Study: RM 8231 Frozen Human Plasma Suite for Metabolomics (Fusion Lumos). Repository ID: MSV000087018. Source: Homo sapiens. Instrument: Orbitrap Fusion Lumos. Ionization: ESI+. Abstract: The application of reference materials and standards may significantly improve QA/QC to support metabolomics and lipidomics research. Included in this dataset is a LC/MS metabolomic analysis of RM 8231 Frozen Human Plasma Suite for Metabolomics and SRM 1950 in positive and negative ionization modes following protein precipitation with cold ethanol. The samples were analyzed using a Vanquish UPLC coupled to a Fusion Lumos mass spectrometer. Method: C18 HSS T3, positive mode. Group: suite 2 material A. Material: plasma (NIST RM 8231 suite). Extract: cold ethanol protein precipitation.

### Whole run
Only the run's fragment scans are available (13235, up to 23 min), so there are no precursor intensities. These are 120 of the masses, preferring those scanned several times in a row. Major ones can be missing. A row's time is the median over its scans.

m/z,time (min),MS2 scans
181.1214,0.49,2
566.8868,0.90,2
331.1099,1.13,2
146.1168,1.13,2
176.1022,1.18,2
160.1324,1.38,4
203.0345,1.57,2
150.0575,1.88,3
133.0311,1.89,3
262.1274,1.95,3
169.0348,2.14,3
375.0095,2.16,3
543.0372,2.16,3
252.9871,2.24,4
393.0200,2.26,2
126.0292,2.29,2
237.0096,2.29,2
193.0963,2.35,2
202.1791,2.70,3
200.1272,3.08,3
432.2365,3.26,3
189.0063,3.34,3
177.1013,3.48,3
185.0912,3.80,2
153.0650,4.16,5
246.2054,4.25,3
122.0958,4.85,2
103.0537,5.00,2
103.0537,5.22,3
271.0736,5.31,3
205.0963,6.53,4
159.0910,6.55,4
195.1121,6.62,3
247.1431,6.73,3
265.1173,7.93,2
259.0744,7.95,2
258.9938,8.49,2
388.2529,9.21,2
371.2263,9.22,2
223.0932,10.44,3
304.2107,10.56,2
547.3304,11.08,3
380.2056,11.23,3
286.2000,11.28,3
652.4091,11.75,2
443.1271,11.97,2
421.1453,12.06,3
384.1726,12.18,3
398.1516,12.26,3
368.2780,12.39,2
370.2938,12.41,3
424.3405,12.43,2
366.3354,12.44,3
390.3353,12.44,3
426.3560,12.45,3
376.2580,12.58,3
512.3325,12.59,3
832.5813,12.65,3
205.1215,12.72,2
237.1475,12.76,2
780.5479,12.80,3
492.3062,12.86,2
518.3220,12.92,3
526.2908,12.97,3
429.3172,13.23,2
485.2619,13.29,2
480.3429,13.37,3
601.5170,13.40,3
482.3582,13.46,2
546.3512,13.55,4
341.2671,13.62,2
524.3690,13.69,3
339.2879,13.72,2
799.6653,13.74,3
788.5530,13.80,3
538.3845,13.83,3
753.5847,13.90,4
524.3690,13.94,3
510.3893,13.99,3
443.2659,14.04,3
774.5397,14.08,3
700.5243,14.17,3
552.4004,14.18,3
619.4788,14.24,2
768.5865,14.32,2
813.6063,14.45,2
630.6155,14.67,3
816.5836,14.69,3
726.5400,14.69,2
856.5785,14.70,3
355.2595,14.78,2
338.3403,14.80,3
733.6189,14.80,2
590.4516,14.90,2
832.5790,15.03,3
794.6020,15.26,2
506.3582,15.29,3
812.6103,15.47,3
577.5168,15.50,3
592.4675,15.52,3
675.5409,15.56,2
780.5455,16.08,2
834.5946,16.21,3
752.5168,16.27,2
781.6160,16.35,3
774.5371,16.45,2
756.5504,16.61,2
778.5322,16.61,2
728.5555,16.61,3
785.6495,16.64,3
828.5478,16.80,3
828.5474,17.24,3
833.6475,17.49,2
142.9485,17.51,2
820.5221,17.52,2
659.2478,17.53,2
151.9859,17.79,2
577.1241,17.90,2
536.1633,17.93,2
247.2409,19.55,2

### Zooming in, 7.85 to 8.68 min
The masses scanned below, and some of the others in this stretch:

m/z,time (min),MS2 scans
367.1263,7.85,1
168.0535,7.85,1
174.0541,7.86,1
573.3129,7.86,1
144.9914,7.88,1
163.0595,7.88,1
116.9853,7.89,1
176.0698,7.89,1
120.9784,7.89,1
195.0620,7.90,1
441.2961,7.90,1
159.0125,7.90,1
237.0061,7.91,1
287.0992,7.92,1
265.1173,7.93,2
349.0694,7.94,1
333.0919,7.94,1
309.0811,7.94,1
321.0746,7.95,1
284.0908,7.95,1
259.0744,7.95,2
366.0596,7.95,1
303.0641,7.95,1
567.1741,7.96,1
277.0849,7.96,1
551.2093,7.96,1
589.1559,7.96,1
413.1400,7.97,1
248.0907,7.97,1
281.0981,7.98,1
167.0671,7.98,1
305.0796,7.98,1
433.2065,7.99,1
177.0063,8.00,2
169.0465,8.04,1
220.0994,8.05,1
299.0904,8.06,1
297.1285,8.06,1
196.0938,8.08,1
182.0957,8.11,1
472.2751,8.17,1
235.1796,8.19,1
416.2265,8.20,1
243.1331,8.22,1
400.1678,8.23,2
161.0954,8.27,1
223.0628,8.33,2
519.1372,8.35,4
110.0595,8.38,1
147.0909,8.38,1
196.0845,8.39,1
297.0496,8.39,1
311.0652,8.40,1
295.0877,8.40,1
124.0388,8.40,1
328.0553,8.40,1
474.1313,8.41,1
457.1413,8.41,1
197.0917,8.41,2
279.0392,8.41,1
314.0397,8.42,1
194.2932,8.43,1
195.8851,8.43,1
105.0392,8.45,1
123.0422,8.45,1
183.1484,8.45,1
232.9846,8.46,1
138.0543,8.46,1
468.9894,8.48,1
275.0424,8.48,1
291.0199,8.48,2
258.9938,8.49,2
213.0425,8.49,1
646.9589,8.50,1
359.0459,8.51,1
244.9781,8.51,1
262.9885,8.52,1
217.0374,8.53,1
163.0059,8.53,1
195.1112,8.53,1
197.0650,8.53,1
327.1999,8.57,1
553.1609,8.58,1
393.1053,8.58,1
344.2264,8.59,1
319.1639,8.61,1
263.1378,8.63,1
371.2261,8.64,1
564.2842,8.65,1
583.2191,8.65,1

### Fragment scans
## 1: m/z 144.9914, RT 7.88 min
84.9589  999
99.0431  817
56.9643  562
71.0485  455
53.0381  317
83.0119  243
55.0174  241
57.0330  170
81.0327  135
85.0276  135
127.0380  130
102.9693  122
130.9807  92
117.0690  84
By mass alone: 83.0119 C4H3O2+. Formula: undetermined. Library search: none.

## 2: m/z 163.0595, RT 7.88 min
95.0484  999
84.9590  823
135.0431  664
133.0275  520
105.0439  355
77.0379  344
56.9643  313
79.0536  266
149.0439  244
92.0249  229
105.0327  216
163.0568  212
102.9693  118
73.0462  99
Tentative composition C6H11O5+.

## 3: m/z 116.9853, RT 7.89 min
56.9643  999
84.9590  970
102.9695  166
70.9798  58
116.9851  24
Likely inorganic or metal-containing ion. (p = 0.80)

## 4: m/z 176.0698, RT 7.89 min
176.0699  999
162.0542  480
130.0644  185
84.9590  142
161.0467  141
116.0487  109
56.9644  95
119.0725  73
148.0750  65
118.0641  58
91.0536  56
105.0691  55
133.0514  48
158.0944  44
Likely formula C10H9NO2 ([M+H]+, ion C10H10NO2+). (p = 0.98).
Possible structures for C10H9NO2 [M+H]+ (probability):
2-methoxyquinolin-8-ol, COc1ccc2cccc(O)c2n1: 15%
not listed: 85%
Fragment ions:
176.0699 = precursor
162.0542 = C9H8NO2+ loss of CH2
161.0467 = C9H7NO2+•
148.0750 = C9H10NO+ loss of CO
133.0514 = C8H7NO+•
130.0644 = C9H8N+ loss of CH2O2
119.0725 = C8H9N+•
118.0641 = C8H8N+ loss of C2H2O2
116.0487 = C8H6N+ loss of C2H4O2
105.0691 = C8H9+ loss of C2HNO2
91.0536 = C7H7+ loss of C3H3NO2

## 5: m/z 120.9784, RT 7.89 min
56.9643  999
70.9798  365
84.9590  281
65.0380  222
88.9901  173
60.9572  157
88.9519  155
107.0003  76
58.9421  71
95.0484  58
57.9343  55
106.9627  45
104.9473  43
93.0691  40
Precursor loses CH4O to 88.9519, C2H4O2 to 60.9572. Formula: undetermined. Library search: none.

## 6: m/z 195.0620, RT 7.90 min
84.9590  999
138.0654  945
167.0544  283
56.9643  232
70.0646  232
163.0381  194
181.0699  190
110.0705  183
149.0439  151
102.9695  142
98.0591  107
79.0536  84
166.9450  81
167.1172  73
By mass alone: 138.0654 C6H8N3O+, 79.0536 C6H7+. Formula: undetermined. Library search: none.

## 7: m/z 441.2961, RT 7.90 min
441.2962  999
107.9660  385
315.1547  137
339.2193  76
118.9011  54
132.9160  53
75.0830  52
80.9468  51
Tentative composition C26H42NaO4+.

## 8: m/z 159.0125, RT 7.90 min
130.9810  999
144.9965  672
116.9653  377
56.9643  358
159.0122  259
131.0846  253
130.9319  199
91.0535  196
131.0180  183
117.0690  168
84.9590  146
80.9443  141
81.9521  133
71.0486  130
Precursor loses CO to 131.0180, C2H4 to 130.9810, C3H6 to 116.9653. By mass alone: 71.0486 C4H7O+. Formula: undetermined. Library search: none.

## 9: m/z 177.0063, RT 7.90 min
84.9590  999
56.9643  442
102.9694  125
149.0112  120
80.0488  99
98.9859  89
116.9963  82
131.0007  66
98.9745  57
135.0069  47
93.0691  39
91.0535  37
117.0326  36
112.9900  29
Probably not a sample metabolite as such: calcium adduct ion, CaC4H9O5+. (p = 0.90)

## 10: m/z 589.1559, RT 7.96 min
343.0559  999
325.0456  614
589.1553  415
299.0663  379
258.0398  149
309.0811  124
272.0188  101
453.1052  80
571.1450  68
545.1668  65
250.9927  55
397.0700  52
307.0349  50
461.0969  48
Level 4: C24H22F2N8O8 | [M+H]+.
Fragment ions:
589.1553 = precursor
571.1450 = C24H21F2N8O7+ loss of H2O
545.1668 = C23H23F2N8O6+ loss of CO2

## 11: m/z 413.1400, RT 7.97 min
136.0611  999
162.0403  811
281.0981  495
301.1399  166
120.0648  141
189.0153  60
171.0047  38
N6-Threonylcarbamoyladenosine, C15H20N6O8, [M+H]+, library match (level 2). SMILES CC(O)C(NC(=O)Nc1ncnc2c1ncn2C1OC(CO)C(O)C1O)C(=O)O.
Fragment ions:
162.0403 = C6H4N5O+
136.0611 = C5H6N5+ protonated adenine
120.0648 = C4H10NO3+ from *NC(C(=O)O)C(C)O

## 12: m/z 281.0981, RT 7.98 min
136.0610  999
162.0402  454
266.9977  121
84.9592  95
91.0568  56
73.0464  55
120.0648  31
Likely formula C10H12N6O4 ([M+H]+, ion C10H13N6O4+). (p = 1.00).
Possible structures for C10H12N6O4 [M+H]+ (probability):
3-hydroxy-2-(7H-purin-6-ylcarbamoylamino)butanoic acid, CC(O)C(NC(=O)Nc1ncnc2nc[nH]c12)C(=O)O: 48%
not listed: 52%
Fragment ions:
162.0402 = C6H4N5O+
136.0610 = C5H6N5+

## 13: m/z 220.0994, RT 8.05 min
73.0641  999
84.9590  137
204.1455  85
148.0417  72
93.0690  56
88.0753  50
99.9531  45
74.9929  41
Tentative composition C9H18NO3S+. (p = 0.53).
Fragment ions:
148.0417 = C5H10NO2S+ loss of C4H8O
93.0690 = C7H9+
88.0753 = C4H10NO+
73.0641 = C4H9O+

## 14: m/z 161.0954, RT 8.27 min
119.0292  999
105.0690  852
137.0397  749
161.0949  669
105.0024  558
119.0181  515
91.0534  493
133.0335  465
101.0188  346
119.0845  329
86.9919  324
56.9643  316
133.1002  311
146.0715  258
Ion formula C11H13O+; adduct and structure open. Some main peaks are unassigned, so the spectrum may be mixed.

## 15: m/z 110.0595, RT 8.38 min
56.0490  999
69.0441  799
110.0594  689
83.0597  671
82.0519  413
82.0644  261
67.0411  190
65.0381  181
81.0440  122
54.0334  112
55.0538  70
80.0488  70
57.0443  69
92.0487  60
Likely formula C6H7NO ([M+H]+, ion C6H8NO+).

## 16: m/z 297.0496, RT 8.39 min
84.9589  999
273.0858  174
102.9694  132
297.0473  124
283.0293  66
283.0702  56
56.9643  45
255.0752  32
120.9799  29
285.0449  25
Likely inorganic or metal-containing ion. (p = 0.80)

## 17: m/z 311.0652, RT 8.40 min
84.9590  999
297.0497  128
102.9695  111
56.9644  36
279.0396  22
Likely inorganic or metal-containing ion. (p = 0.80)

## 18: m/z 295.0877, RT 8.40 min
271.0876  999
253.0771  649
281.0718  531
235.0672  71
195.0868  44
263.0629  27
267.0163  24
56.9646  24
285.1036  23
Precursor loses C2H2O to 253.0771. Ranked ion formulas (unconfirmed): C17H15N2OS+, score 0.10. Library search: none.

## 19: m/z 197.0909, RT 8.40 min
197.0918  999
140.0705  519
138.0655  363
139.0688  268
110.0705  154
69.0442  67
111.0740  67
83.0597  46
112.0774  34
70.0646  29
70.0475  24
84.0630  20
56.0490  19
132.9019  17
By mass alone: 138.0655 C6H8N3O+, 83.0597 C4H7N2+, 70.0646 C4H8N+, 69.0442 C3H5N2+. Formula: undetermined. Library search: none.

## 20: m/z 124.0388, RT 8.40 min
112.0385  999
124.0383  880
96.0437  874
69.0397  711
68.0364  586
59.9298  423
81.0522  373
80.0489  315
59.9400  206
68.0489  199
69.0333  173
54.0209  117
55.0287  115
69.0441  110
Precursor loses CO to 96.0437, CO2 to 80.0489. By mass alone: 96.0437 C5H6NO+, 80.0489 C5H6N+, 69.0333 C4H5O+, 68.0489 C4H6N+, 55.0287 C2H3N2+. Formula: undetermined. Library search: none.

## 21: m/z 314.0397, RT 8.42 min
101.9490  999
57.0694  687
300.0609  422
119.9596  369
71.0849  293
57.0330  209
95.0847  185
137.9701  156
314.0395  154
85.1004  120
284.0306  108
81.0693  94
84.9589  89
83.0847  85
By mass alone: 95.0847 C7H11+, 85.1004 C6H13+, 83.0847 C6H11+, 81.0693 C6H9+, 71.0849 C5H11+, 57.0694 C4H9+, 57.0330 C3H5O+. Formula: undetermined. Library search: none.

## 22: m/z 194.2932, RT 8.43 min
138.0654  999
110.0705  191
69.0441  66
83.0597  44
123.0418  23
Formula: undetermined. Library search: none.

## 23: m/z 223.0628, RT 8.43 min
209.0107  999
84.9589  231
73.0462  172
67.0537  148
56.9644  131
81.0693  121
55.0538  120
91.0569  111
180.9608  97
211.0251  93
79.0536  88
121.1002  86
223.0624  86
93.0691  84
By mass alone: 93.0691 C7H9+, 81.0693 C6H9+, 79.0536 C6H7+, 67.0537 C5H7+, 55.0538 C4H7+. Formula: undetermined. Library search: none.

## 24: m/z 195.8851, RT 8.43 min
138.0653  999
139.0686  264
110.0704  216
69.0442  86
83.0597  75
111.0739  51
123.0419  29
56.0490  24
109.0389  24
Formula: undetermined. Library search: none.

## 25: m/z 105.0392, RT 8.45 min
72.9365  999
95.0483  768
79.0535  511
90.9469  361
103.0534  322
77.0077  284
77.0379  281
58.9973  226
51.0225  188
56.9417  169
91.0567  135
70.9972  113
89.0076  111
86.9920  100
Precursor loses C2H4 to 77.0077, C2H6O to 58.9973. Formula: undetermined. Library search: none.

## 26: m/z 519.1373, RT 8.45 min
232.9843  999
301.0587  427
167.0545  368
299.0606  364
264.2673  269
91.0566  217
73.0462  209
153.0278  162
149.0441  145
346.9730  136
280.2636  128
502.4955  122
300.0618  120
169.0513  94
Likely siloxane background ion. (p = 0.95)

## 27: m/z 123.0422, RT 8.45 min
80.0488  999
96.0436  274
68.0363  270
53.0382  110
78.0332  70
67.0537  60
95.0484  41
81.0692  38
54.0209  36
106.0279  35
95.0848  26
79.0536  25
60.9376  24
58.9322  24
By mass alone: 78.0332 C5H4N+, 67.0537 C5H7+, 53.0382 C4H5+. Formula: undetermined. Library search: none.

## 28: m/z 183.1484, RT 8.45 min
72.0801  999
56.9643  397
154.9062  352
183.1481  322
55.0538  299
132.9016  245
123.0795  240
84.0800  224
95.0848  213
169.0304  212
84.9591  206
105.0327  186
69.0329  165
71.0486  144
Likely formula C10H18N2O ([M+H]+, ion C10H19N2O+). (p = 0.82). Class: Carboxylic acids and derivatives.
Possible structures for C10H18N2O [M+H]+ (probability):
2-butyl-4-propan-2-yl-1,4-dihydroimidazol-5-one, CCCCC1=NC(C(C)C)C(=O)N1: 5%
2-(2-methylpropyl)-4-propan-2-yl-1,4-dihydroimidazol-5-one, CC(C)CC1=NC(C(C)C)C(=O)N1: 5%
not listed: 90%
Fragment ions:
183.1481 = precursor
123.0795 = C8H11O+ loss of C2H8N2
95.0848 = C7H11+ loss of C3H8N2O
84.0800 = C5H10N+ loss of C5H9NO
72.0801 = C4H10N+
71.0486 = C4H7O+
69.0329 = C4H5O+
55.0538 = C4H7+

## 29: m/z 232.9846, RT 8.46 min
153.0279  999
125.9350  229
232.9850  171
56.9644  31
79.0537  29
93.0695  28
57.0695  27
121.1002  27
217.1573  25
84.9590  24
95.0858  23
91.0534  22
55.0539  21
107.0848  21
Precursor loses SO3 to 153.0279. By mass alone: 153.0279 C6H5N2O3+. Formula: undetermined. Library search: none.

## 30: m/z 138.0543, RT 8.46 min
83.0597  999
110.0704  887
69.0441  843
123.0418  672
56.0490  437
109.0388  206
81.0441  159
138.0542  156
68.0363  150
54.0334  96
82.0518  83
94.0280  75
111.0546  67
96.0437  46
Ion formula C7H8NO2+; adduct and structure open. Some main peaks are unassigned, so the spectrum may be mixed.

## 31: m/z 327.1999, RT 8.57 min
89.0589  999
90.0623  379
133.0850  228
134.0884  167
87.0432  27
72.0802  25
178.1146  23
Best structure, with high confidence: heptaethylene glycol, OCCOCCOCCOCCOCCOCCOCCO (C14H30O8, [M+H]+). (p = 0.97). Class: Organooxygen compounds.
Possible structures for C14H30O8 [M+H]+ (probability):
heptaethylene glycol, OCCOCCOCCOCCOCCOCCOCCO: 97%
not listed: 3%
Fragment ions:
133.0850 = C6H13O3+ from *CCOCCOCCO
89.0589 = C4H9O2+ from *CCOCCO

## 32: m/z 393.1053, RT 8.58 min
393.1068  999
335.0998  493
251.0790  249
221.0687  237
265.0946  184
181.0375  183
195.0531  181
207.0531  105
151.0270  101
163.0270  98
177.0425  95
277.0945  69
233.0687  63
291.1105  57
Likely metal adduct ion. (p = 0.66)

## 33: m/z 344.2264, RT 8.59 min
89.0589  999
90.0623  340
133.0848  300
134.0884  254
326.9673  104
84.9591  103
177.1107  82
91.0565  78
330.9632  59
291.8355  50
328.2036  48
Comes out with scan 31, and together they fit one molecule, C14H30O8, as [M+H]+ there and [M+NH4]+ here. Likely heptaethylene glycol, OCCOCCOCCOCCOCCOCCOCCO (C14H30O8, [M+NH4]+). (p = 0.80). Class: Organooxygen compounds.
Possible structures for C14H30O8 [M+NH4]+ (probability):
heptaethylene glycol, OCCOCCOCCOCCOCCOCCOCCO: 80%
not listed: 20%
Fragment ions:
177.1107 = C8H17O4+ from *CCOCCOCCOCCO
133.0848 = C6H13O3+ from *CCOCCOCCO
89.0589 = C4H9O2+ from *CCOCCO

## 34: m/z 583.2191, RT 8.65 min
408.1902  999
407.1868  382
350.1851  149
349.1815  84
Precursor loses C6H8O6 to 407.1868. Ranked ion formulas (unconfirmed): C28H39O11S+, score 0.14. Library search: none.

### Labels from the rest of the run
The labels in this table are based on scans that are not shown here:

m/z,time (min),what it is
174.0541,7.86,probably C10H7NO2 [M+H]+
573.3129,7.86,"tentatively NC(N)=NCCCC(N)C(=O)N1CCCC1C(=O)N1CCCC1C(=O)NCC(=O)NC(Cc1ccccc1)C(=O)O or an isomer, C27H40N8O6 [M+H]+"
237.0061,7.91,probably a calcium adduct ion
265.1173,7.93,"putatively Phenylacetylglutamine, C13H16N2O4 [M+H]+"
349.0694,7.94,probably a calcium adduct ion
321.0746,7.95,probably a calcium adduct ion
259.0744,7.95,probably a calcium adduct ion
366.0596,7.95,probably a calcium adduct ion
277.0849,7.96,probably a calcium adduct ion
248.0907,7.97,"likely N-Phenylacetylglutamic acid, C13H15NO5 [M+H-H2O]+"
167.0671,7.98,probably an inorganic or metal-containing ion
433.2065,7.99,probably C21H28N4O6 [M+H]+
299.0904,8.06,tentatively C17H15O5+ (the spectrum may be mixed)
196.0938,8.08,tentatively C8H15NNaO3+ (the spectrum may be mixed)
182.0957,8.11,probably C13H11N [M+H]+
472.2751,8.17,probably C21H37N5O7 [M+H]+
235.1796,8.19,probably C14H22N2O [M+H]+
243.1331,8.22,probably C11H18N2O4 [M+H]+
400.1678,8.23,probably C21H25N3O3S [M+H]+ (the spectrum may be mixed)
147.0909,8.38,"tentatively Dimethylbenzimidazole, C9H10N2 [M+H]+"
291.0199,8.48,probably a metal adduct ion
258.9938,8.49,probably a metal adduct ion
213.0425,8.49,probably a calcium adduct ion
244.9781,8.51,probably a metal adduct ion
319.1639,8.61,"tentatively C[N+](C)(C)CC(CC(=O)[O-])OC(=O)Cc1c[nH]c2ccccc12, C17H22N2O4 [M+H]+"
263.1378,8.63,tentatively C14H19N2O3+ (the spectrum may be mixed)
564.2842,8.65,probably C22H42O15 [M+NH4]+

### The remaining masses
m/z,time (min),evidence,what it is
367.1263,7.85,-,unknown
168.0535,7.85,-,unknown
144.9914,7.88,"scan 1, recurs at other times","unknown (perhaps background, or a peak's tail)"
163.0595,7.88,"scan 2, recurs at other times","tentatively C6H11O5+ (perhaps background, or a peak's tail)"
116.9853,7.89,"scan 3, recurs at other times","probably an inorganic or metal-containing ion (perhaps background, or a peak's tail)"
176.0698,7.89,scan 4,probably C10H9NO2 [M+H]+
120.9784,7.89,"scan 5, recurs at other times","unknown (perhaps background, or a peak's tail)"
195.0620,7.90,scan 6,unknown
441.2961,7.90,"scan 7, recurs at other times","tentatively C26H42NaO4+ (perhaps background, or a peak's tail)"
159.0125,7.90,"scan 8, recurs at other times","unknown (perhaps background, or a peak's tail)"
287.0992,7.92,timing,probably [M+Na]+ of the molecule that gives 265.1173 (putatively Phenylacetylglutamine)
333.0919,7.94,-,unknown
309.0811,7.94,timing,probably [M+2Na-H]+ of the molecule that gives 265.1173 (putatively Phenylacetylglutamine)
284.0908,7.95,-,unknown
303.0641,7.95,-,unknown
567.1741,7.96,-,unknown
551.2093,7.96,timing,probably [2M+Na]+ of the molecule that gives 265.1173 (putatively Phenylacetylglutamine)
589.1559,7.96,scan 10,probably C24H22F2N8O8 [M+H]+
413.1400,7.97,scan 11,"putatively N6-Threonylcarbamoyladenosine, C15H20N6O8 [M+H]+"
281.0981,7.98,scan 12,probably C10H12N6O4 [M+H]+
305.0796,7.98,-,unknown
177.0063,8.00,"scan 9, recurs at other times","probably a calcium adduct ion (perhaps background, or a peak's tail)"
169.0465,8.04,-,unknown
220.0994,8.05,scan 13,tentatively C9H18NO3S+
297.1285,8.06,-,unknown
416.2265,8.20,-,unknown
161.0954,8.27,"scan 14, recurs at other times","probably C11H13O+ (the spectrum may be mixed) (perhaps background, or a peak's tail)"
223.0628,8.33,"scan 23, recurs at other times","unknown (perhaps background, or a peak's tail)"
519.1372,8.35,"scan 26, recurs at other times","probably a siloxane background ion (perhaps background, or a peak's tail)"
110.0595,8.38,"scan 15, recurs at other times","probably C6H7NO [M+H]+ (perhaps background, or a peak's tail)"
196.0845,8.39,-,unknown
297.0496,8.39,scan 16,probably an inorganic or metal-containing ion
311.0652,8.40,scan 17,probably an inorganic or metal-containing ion
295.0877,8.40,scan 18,unknown
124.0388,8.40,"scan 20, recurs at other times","unknown (perhaps background, or a peak's tail)"
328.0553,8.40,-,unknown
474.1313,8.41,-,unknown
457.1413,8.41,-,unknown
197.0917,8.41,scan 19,unknown
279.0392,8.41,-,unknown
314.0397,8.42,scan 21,unknown
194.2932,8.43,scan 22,unknown
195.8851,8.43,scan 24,unknown
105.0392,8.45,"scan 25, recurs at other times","unknown (perhaps background, or a peak's tail)"
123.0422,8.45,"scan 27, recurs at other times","unknown (perhaps background, or a peak's tail)"
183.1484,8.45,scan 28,probably C10H18N2O [M+H]+
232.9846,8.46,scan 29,unknown
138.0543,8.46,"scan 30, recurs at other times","probably C7H8NO2+ (the spectrum may be mixed) (perhaps background, or a peak's tail)"
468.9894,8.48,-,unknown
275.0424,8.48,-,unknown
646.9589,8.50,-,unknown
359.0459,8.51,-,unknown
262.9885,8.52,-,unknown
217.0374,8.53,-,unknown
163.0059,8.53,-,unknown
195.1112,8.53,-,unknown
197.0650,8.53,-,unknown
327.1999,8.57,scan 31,"heptaethylene glycol, C14H30O8 [M+H]+, usually a lab contaminant"
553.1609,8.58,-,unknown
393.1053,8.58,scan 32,probably a metal adduct ion
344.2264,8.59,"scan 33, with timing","probably [M+NH4]+ of the molecule that gives 327.1999 (heptaethylene glycol), usually a lab contaminant"
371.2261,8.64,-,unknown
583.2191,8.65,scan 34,unknown

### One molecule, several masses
- At 7.93 min, 4 masses probably come from one molecule, putatively Phenylacetylglutamine (C13H16N2O4): 265.1173 [M+H]+, 287.0992 [M+Na]+, 309.0811 [M+2Na-H]+ and 551.2093 [2M+Na]+.
- At 8.57 min, 2 masses probably come from one molecule, heptaethylene glycol (C14H30O8), usually a lab contaminant: 327.1999 [M+H]+ and 344.2264 [M+NH4]+.